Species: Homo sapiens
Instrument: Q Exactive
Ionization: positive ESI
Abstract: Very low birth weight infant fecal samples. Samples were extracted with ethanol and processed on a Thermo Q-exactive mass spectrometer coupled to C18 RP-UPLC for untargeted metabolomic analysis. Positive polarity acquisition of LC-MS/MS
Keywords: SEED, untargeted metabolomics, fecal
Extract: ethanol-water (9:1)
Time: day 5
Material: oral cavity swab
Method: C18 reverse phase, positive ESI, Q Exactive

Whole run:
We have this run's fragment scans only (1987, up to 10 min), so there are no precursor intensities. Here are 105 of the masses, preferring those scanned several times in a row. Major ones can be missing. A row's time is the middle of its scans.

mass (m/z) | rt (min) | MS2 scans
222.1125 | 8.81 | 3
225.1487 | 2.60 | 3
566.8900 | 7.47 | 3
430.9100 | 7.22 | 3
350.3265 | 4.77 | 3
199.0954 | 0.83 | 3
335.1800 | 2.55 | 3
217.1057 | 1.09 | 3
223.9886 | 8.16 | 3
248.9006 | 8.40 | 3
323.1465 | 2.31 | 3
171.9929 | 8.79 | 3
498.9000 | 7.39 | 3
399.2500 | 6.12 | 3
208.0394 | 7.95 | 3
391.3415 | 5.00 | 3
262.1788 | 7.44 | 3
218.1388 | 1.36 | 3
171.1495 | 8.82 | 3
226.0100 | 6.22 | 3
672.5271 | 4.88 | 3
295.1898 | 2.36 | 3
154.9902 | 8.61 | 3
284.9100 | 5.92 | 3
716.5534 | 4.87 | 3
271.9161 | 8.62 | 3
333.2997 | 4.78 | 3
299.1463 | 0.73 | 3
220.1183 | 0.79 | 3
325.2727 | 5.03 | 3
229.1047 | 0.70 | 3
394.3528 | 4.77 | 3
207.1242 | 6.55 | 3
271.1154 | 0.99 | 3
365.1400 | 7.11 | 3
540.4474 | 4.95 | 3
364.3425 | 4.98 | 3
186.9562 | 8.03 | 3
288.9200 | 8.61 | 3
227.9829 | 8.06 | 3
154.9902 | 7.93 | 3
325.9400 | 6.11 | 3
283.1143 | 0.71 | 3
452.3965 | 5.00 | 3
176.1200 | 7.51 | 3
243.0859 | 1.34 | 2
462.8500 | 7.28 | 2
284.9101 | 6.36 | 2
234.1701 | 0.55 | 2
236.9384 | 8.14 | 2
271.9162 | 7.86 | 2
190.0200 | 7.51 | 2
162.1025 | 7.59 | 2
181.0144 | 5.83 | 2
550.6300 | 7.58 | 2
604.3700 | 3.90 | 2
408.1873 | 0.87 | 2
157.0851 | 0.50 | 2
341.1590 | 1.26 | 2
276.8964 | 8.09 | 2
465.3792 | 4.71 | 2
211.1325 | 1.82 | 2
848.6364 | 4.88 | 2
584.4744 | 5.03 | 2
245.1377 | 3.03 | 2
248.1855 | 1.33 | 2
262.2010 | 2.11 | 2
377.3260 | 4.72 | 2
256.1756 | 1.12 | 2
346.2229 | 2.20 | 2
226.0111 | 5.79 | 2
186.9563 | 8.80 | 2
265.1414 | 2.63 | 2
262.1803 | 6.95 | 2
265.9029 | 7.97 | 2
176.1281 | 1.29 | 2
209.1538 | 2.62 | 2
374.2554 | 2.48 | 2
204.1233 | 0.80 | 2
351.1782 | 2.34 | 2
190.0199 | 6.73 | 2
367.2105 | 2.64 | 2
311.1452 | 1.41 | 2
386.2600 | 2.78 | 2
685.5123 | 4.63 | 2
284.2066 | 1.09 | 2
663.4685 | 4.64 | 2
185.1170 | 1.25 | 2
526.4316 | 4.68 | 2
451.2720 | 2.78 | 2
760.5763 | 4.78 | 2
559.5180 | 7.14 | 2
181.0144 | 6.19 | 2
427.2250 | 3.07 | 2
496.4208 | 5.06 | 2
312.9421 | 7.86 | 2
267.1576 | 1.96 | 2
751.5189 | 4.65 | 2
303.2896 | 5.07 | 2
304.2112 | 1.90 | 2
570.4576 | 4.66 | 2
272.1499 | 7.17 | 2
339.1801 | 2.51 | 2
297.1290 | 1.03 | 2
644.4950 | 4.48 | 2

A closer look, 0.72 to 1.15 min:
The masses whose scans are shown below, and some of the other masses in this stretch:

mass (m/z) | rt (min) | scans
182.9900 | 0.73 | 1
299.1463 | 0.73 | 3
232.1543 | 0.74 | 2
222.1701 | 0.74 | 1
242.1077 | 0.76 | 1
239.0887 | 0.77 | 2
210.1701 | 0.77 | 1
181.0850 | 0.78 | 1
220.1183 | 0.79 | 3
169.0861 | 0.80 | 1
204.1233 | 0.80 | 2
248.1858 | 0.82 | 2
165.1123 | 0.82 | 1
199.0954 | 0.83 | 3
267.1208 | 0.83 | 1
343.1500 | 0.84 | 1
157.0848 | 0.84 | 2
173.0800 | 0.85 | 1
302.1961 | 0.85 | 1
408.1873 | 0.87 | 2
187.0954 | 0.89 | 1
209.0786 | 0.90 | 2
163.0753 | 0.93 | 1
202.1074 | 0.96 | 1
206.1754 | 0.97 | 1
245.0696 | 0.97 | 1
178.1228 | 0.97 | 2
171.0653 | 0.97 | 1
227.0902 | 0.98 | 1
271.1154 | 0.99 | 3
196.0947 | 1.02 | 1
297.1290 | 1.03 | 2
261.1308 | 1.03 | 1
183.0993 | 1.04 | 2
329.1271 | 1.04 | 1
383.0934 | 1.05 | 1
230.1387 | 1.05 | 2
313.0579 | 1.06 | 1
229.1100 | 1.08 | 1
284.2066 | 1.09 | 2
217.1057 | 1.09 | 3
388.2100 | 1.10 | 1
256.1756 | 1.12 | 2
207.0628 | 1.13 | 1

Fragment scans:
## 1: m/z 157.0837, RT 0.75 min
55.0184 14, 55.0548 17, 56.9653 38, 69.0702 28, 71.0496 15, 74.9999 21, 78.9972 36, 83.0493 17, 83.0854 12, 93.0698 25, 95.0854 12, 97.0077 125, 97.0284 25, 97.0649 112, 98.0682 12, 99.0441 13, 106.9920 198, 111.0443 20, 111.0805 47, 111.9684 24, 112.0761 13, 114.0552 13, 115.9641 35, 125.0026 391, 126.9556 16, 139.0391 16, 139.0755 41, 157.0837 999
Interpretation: Best ion formula, uncertain: C6H14NaO3+.

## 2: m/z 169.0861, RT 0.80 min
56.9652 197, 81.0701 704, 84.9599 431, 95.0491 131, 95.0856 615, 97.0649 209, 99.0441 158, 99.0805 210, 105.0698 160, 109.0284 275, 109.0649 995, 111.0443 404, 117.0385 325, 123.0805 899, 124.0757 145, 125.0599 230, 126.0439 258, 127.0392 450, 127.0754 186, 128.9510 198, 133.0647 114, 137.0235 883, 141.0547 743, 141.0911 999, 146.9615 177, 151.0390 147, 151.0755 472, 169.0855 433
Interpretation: C9H13O3+; most likely C9H12O3 as [M+H]+. No structure assigned. Confidence 0.76.
Annotated peaks:
  m/z 81.0701 C6H9+ (C3H4O3 lost)
  m/z 95.0491 C6H7O+ (C3H6O2 lost)
  m/z 95.0856 C7H11+ (C2H2O3 lost)
  m/z 97.0649 C6H9O+ (C3H4O2 lost)
  m/z 99.0441 C5H7O2+ (C4H6O lost)
  m/z 99.0805 C6H11O+ (C3H2O2 lost)
  m/z 105.0698 C8H9+ (CH2O2 + H2O lost)
  m/z 109.0284 C6H5O2+ (C3H8O lost)
  m/z 109.0649 C7H9O+ (C2H4O2 lost)
  m/z 111.0443 C6H7O2+ (C3H6O lost)
  m/z 123.0805 C8H11O+ (CH2O2 lost)
  m/z 125.0599 C7H9O2+ (C2H4O lost)
  m/z 127.0392 C6H7O3+ (C3H6 lost)
  m/z 127.0754 C7H11O2+ (C2H2O lost)
  m/z 133.0647 C9H9O+ (2 H2O lost)
  m/z 141.0547 C7H9O3+ (C2H4 lost)
  m/z 141.0911 C8H13O2+ (CO lost)
  m/z 151.0755 C9H11O2+ (H2O lost)
  m/z 169.0855 C9H13O3+ precursor
Structure candidates for C9H12O3 [M+H]+, most likely first:
  Epoxyoxophorone, CC1(C)CC(=O)C2OC2(C)C1=O 0.10
  8-oxaspiro[4.5]decane-7,9-dione, O=C1CC2(CCCC2)CC(=O)O1 0.06
  none of these 0.84

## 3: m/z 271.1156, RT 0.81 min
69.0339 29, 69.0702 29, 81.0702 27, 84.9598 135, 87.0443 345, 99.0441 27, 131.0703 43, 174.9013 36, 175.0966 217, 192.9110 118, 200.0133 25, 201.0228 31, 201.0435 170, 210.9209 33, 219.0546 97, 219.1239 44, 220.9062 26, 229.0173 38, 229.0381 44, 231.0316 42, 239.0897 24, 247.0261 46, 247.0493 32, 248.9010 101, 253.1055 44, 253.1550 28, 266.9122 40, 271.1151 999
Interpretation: Best ion formula, uncertain: C11H20NaO6+.

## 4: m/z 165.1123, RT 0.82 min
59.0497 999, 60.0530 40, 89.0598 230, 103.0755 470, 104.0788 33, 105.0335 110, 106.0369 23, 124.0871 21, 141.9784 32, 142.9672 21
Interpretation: Likely Triethylene glycol monomethyl ether, COCCOCCOCCO (C7H16O4, [M+H]+). Confidence 0.74.
Annotated peaks:
  m/z 59.0497 C3H7O+ (C4H10O3 lost)
  m/z 89.0598 C4H9O2+ (C3H8O2 lost)
  m/z 103.0755 C5H11O2+ from *CCOCCOC
Structure candidates for C7H16O4 [M+H]+, most likely first:
  Triethylene glycol monomethyl ether, COCCOCCOCCO 0.74
  none of these 0.26

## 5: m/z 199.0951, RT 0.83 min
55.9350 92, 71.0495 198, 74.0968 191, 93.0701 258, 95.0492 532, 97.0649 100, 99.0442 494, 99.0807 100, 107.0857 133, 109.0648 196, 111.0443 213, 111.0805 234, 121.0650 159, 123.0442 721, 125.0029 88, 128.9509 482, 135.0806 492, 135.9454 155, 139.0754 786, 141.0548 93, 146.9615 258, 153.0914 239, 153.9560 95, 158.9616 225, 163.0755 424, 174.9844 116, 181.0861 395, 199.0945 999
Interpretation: By mass alone: 107.0857 C8H11+, 93.0701 C7H9+, 71.0495 C4H7O+.

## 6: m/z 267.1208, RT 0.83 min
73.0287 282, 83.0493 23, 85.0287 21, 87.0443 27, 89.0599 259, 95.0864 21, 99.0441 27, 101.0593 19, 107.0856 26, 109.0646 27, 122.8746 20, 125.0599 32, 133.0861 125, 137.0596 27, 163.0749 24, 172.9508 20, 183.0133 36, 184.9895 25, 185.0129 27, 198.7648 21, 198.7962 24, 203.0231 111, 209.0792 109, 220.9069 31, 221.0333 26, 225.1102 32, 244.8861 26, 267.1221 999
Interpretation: Best ion formula, uncertain: C12H20NaO5+. Confidence 0.51.
Annotated peaks:
  m/z 73.0287 C3H5O2+ (C9H15NaO3 lost)
  m/z 83.0493 C5H7O+ (C7H13NaO4 lost)
  m/z 85.0287 C4H5O2+ (C8H15NaO3 lost)
  m/z 87.0443 C4H7O2+ (C8H13NaO3 lost)
  m/z 89.0599 C4H9O2+ (C8H11NaO3 lost)
  m/z 95.0864 C7H11+ (C5H9NaO5 lost)
  m/z 99.0441 C5H7O2+ (C7H13NaO3 lost)
  m/z 101.0593 C5H9O2+ (C7H11NaO3 lost)
  m/z 107.0856 C8H11+ (C4H9NaO5 lost)
  m/z 109.0646 C7H9O+ (C5H11NaO4 lost)
  m/z 125.0599 C7H9O2+ (C5H11NaO3 lost)
  m/z 133.0861 C6H13O3+ (C6H7NaO2 lost)
  m/z 137.0596 C8H9O2+
  m/z 163.0749 C10H11O2+
  m/z 209.0792 C9H14NaO4+ (C3H6O lost)
  m/z 225.1102 C10H18NaO4+ (C2H2O lost)
  m/z 267.1221 C12H20NaO5+ precursor

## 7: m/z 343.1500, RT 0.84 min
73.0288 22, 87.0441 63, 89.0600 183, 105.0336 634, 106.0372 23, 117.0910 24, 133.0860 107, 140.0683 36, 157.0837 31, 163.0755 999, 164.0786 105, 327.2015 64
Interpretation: By mass alone: 89.0600 C4H9O2+, 87.0441 C4H7O2+. Often a marker: 89.0600 (polyethylene glycol unit); isomers are possible. Formula candidates: C15H23N2O7+ 0.38.

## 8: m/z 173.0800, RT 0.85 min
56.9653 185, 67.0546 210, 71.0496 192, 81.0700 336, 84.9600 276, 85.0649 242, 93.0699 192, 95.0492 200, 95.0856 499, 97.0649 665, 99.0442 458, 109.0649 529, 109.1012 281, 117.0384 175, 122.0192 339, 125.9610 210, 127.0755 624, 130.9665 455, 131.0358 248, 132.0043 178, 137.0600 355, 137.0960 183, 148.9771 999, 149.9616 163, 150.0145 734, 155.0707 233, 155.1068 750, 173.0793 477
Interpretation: Ion formula C8H13O4+; adduct and structure open. A better scan would help confirm this.

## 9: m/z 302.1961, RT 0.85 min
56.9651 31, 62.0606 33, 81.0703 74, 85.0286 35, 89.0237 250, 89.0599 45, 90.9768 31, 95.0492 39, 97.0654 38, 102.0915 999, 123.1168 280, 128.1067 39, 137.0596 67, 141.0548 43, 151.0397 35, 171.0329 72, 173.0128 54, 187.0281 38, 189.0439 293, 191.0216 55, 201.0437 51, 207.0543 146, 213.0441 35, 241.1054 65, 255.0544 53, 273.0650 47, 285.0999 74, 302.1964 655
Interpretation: C15H28NO5+; most likely C15H27NO5 as [M+H]+. No structure assigned. Confidence 0.78.
Annotated peaks:
  m/z 81.0703 C6H9+
  m/z 89.0237 C3H5O3+
  m/z 89.0599 C4H9O2+
  m/z 102.0915 C5H12NO+
  m/z 123.1168 C9H15+ (C6H13NO5 lost)
  m/z 137.0596 C8H9O2+
  m/z 141.0548 C7H9O3+ (C8H19NO2 lost)
  m/z 302.1964 C15H28NO5+ precursor
Structure candidates for C15H27NO5 [M+H]+, most likely first:
  CC1(C)CC(OC(=O)CCC(=O)O)CC(C)(C)N1CCO 0.21
  CCON1C(C)(C)CC(OC(=O)CCC(=O)O)CC1(C)C 0.04
  none of these 0.75

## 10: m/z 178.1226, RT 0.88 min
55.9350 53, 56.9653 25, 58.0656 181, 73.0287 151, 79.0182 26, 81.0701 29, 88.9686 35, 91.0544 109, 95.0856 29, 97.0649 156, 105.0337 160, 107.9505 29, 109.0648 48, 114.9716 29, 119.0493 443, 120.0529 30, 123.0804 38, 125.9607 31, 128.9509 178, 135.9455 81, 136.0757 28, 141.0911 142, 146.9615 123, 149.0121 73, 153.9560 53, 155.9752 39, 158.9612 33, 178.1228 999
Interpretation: Tentatively trimethyl(phenacyl)azanium, C[N+](C)(C)CC(=O)c1ccccc1 or a related isomer (C11H16NO, [M]+). Confidence 0.51.
Annotated peaks:
  m/z 58.0656 C3H8N+ (C8H8O lost)
  m/z 79.0182 C5H3O+ (C6H13N lost)
  m/z 81.0701 C6H9+ (C5H7NO lost)
  m/z 91.0544 C7H7+ (C4H9NO lost)
  m/z 95.0856 C7H11+ (C4H5NO lost)
  m/z 97.0649 C6H9O+ (C5H7N lost)
  m/z 105.0337 C7H5O+ (C4H11N lost)
  m/z 109.0648 C7H9O+ (C4H7N lost)
  m/z 119.0493 C8H7O+ (C3H9N lost)
  m/z 123.0804 C8H11O+ (C3H5N lost)
  m/z 136.0757 C8H10NO+ (C3H6 lost)
  m/z 178.1228 C11H16NO+ precursor
Structure candidates for C11H16NO [M]+, most likely first:
  trimethyl(phenacyl)azanium, C[N+](C)(C)CC(=O)c1ccccc1 0.50
  none of these 0.50

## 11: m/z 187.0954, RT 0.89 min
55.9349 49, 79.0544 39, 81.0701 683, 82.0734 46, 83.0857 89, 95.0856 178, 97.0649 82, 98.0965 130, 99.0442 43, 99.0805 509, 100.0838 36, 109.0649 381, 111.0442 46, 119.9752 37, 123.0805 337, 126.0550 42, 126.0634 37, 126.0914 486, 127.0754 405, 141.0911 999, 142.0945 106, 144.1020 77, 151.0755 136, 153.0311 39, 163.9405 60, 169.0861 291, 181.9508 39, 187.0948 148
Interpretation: Comes out with scan 4, and together they fit one molecule, C7H16O4, as [M+H]+ there and [M+Na]+ here. Going by this scan only: C9H15O4+; most likely C9H14O4 as [M+H]+. No structure assigned. A better scan would help confirm this. Confidence 0.81.
Annotated peaks:
  m/z 81.0701 C6H9+ (C3H6O4 lost)
  m/z 83.0857 C6H11+ (C3H4O4 lost)
  m/z 95.0856 C7H11+ (C2H4O4 lost)
  m/z 97.0649 C6H9O+ (C3H6O3 lost)
  m/z 99.0442 C5H7O2+ (C4H8O2 lost)
  m/z 99.0805 C6H11O+ (C3H4O3 lost)
  m/z 109.0649 C7H9O+ (C2H6O3 lost)
  m/z 111.0442 C6H7O2+ (C3H8O2 lost)
  m/z 123.0805 C8H11O+ (CH2O2 + H2O lost)
  m/z 127.0754 C7H11O2+ (C2H4O2 lost)
  m/z 141.0911 C8H13O2+ (CH2O2 lost)
  m/z 151.0755 C9H11O2+ (2 H2O lost)
  m/z 169.0861 C9H13O3+ (H2O lost)
  m/z 187.0948 C9H15O4+ precursor

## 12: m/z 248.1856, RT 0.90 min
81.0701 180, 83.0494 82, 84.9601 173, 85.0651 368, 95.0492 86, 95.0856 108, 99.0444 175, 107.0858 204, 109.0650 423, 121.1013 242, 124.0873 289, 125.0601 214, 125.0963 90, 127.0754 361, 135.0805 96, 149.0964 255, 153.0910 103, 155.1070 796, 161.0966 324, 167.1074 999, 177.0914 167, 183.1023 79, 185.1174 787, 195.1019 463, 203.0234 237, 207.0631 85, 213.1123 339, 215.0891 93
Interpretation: C12H26NO4+; most likely C12H22O4 as [M+NH4]+. No structure assigned. Confidence 0.88.
Annotated peaks:
  m/z 81.0701 C6H9+
  m/z 83.0494 C5H7O+
  m/z 85.0651 C5H9O+ (C7H17NO3 lost)
  m/z 95.0492 C6H7O+
  m/z 95.0856 C7H11+
  m/z 99.0444 C5H7O2+
  m/z 107.0858 C8H11+
  m/z 109.0650 C7H9O+
  m/z 121.1013 C9H13+
  m/z 125.0601 C7H9O2+
  m/z 125.0963 C8H13O+
  m/z 127.0754 C7H11O2+
  m/z 135.0805 C9H11O+
  m/z 149.0964 C10H13O+
  m/z 153.0910 C9H13O2+
  m/z 155.1070 C9H15O2+
  m/z 167.1074 C10H15O2+
  m/z 185.1174 C10H17O3+

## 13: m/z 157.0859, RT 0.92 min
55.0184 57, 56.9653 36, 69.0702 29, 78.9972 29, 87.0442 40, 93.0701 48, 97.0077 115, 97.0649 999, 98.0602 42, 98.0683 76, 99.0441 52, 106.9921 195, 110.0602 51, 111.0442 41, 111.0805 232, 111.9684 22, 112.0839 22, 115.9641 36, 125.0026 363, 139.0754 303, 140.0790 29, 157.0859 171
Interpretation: C8H13O3+; most likely C8H12O3 as [M+H]+. No structure assigned. Confidence 0.87.
Annotated peaks:
  m/z 55.0184 C3H3O+ (C5H10O2 lost)
  m/z 93.0701 C7H9+ (CH2O2 + H2O lost)
  m/z 97.0649 C6H9O+ (C2H4O2 lost)
  m/z 99.0441 C5H7O2+ (C3H6O lost)
  m/z 111.0442 C6H7O2+ (C2H6O lost)
  m/z 111.0805 C7H11O+ (CH2O2 lost)
  m/z 139.0754 C8H11O2+ (H2O lost)
  m/z 157.0859 C8H13O3+ precursor
Structure candidates for C8H12O3 [M+H]+, most likely first:
  6-(2-oxopropyl)oxan-2-one, CC(=O)CC1CCCC(=O)O1 0.14
  5-butanoyloxolan-2-one, CCCC(=O)C1CCC(=O)O1 0.08
  3-(3-oxobutyl)oxolan-2-one, CC(=O)CCC1CCOC1=O 0.04
  none of these 0.74

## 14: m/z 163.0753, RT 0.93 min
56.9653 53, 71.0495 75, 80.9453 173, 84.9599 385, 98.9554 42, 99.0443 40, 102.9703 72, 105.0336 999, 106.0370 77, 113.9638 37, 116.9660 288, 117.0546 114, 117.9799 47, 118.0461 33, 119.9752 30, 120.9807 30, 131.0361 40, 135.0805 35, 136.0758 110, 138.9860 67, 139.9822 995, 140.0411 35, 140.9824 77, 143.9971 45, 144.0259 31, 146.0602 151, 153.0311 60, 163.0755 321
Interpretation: Ion formula C10H11O2+; adduct and structure open. Some main peaks are unassigned, so the spectrum may be mixed.

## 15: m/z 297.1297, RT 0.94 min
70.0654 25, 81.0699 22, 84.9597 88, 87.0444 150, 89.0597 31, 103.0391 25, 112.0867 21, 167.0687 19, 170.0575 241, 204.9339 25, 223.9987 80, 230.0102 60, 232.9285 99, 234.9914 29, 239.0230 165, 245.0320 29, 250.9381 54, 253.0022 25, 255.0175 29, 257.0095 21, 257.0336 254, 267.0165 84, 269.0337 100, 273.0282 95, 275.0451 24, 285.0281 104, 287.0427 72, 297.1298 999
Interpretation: Best ion formula, uncertain: C13H22NaO6+. Another ion of the same compound would help confirm this.

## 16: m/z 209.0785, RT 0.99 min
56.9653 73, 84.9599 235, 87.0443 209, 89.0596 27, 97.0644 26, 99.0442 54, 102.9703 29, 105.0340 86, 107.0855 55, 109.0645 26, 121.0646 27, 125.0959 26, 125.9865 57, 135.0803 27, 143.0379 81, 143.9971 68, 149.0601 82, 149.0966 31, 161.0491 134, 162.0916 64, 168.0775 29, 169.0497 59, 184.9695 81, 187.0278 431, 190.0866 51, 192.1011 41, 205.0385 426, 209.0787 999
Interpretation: Best ion formula, uncertain: C9H14NaO4+.

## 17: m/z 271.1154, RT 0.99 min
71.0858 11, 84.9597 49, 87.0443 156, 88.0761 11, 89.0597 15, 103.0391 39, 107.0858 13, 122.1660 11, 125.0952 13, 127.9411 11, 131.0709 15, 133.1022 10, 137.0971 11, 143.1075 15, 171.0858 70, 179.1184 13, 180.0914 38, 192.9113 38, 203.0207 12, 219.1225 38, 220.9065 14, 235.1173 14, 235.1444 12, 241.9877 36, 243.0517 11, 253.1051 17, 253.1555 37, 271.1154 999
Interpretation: Best ion formula, uncertain: C11H20NaO6+. A better scan would help confirm this.

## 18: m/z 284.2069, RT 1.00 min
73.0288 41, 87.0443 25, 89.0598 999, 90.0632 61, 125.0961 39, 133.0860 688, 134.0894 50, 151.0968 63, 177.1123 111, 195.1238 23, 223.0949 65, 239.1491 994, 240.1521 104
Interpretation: [M+NH4]+ of C12H26O6; best candidate, uncertain: 3,6,9,12,15-Pentaoxaheptadecan-1-ol, CCOCCOCCOCCOCCOCCO. Confidence 0.55.
Annotated peaks:
  m/z 73.0288 C3H5O2+
  m/z 89.0598 C4H9O2+
  m/z 133.0860 C6H13O3+
  m/z 151.0968 C6H15O4+ (C6H15NO2 lost)
  m/z 239.1491 C10H23O6+ (C2H7N lost)
Structure candidates for C12H26O6 [M+NH4]+, most likely first:
  3,6,9,12,15-Pentaoxaheptadecan-1-ol, CCOCCOCCOCCOCCOCCO 0.55
  none of these 0.45

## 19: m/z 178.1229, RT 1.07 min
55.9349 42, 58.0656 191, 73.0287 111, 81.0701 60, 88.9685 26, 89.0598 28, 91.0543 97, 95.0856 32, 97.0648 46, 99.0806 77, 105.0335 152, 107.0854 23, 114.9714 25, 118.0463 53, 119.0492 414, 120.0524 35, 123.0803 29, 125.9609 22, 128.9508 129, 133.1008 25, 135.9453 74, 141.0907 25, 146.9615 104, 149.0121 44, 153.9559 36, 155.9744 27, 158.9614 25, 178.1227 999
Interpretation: C11H16NO+; most likely C11H16NO as [M]+. No structure assigned. Confidence 0.80.
Annotated peaks:
  m/z 58.0656 C3H8N+ (C8H8O lost)
  m/z 81.0701 C6H9+ (C5H7NO lost)
  m/z 91.0543 C7H7+ (C4H9NO lost)
  m/z 95.0856 C7H11+ (C4H5NO lost)
  m/z 97.0648 C6H9O+ (C5H7N lost)
  m/z 99.0806 C6H11O+ (C5H5N lost)
  m/z 105.0335 C7H5O+ (C4H11N lost)
  m/z 107.0854 C8H11+ (C3H5NO lost)
  m/z 119.0492 C8H7O+ (C3H9N lost)
  m/z 123.0803 C8H11O+ (C3H5N lost)
  m/z 133.1008 C10H13+ (CH3NO lost)
  m/z 178.1227 C11H16NO+ precursor
Structure candidates for C11H16NO [M]+, most likely first:
  trimethyl(phenacyl)azanium, C[N+](C)(C)CC(=O)c1ccccc1 0.50
  none of these 0.50

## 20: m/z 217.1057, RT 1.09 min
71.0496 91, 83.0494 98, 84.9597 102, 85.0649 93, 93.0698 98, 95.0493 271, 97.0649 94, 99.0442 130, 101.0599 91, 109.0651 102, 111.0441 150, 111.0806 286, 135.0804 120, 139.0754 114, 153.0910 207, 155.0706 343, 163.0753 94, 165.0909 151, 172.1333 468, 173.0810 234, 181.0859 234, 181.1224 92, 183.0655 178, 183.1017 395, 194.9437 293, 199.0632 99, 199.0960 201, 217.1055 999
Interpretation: Best ion formula, uncertain: C10H17O5+. A better scan would help confirm this. Confidence 0.67.
Annotated peaks:
  m/z 71.0496 C4H7O+ (C6H10O4 lost)
  m/z 83.0494 C5H7O+ (C5H10O4 lost)
  m/z 85.0649 C5H9O+ (C5H8O4 lost)
  m/z 93.0698 C7H9+ (C3H8O5 lost)
  m/z 95.0493 C6H7O+ (C4H10O4 lost)
  m/z 97.0649 C6H9O+ (C4H8O4 lost)
  m/z 99.0442 C5H7O2+ (C5H10O3 lost)
  m/z 101.0599 C5H9O2+ (C5H8O3 lost)
  m/z 109.0651 C7H9O+ (C3H8O4 lost)
  m/z 111.0441 C6H7O2+ (C4H10O3 lost)
  m/z 111.0806 C7H11O+ (C3H6O4 lost)
  m/z 135.0804 C9H11O+
  m/z 139.0754 C8H11O2+ (C2H6O3 lost)
  m/z 153.0910 C9H13O2+ (CH2O2 + H2O lost)
  m/z 155.0706 C8H11O3+ (C2H6O2 lost)
  m/z 163.0753 C10H11O2+ (3 H2O lost)
  m/z 173.0810 C8H13O4+ (C2H4O lost)
  m/z 181.0859 C10H13O3+ (2 H2O lost)
  m/z 183.0655 C9H11O4+
  m/z 199.0960 C10H15O4+ (H2O lost)
  m/z 217.1055 C10H17O5+ precursor

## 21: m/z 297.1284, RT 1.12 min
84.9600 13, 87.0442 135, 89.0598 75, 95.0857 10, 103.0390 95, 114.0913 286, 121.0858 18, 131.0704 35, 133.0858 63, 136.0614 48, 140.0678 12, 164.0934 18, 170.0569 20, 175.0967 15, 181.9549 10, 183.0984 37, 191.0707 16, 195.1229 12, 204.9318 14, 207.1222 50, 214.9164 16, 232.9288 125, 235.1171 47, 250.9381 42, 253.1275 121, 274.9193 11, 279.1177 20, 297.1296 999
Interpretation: By mass alone: 121.0858 C5H13O3+, 103.0390 C4H7O3+, 89.0598 C4H9O2+, 87.0442 C4H7O2+. Often a marker: 89.0598 (polyethylene glycol unit); isomers are possible.

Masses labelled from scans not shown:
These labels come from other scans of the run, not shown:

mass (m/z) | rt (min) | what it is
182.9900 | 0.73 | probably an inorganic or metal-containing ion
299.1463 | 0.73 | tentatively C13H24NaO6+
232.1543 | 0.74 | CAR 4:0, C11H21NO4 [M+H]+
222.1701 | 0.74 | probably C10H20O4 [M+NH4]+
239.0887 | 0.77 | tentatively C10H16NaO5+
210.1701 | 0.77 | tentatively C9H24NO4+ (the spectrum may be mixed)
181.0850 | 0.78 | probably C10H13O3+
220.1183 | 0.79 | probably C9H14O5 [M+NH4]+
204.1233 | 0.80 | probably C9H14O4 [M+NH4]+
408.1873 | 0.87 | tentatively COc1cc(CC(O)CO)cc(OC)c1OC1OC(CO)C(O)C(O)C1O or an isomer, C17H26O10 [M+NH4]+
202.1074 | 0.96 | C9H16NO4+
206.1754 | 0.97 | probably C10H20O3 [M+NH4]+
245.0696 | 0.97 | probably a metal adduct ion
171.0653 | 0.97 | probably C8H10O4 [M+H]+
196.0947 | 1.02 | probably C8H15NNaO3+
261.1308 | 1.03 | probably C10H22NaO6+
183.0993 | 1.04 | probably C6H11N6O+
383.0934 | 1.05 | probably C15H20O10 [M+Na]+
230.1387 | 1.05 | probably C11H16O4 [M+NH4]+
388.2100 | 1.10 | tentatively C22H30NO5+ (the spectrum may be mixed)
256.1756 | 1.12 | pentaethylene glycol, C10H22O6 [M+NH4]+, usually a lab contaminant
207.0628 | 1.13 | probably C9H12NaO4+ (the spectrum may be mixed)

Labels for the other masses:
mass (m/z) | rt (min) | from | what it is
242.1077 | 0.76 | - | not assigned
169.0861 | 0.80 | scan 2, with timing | probably [M+H-H2O]+ of the molecule that gives 204.1233 (C9H14O4)
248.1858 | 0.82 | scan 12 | probably C12H22O4 [M+NH4]+
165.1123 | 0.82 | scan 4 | likely Triethylene glycol monomethyl ether, C7H16O4 [M+H]+, usually a lab contaminant
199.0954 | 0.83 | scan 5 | not assigned
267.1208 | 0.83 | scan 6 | tentatively C12H20NaO5+
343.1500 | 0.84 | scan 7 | not assigned
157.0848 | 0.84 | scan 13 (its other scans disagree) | probably C8H12O3 [M+H]+
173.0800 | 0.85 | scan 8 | probably C8H13O4+
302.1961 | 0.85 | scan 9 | probably C15H27NO5 [M+H]+
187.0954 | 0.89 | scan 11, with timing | probably C9H14O4 [M+H]+, though it may just be [M+Na]+ of the molecule that gives 165.1123 (likely Triethylene glycol monomethyl ether), usually a lab contaminant
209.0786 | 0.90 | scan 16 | tentatively C9H14NaO4+
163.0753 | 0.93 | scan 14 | probably C10H11O2+ (the spectrum may be mixed)
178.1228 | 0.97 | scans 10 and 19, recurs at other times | tentatively trimethyl(phenacyl)azanium or an isomer, C11H16NO [M]+ (perhaps background, or a peak's tail)
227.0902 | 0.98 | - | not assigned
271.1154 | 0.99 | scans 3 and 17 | tentatively C11H20NaO6+
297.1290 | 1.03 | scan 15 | tentatively C13H22NaO6+
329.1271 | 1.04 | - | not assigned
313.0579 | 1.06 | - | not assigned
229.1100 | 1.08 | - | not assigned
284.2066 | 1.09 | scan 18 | tentatively 3,6,9,12,15-Pentaoxaheptadecan-1-ol, C12H26O6 [M+NH4]+, usually a lab contaminant
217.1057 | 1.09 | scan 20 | tentatively C10H17O5+

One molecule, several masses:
- At 0.80 min, 2 masses probably come from one molecule, C9H14O4: 204.1233 [M+NH4]+ and 169.0861 [M+H-H2O]+.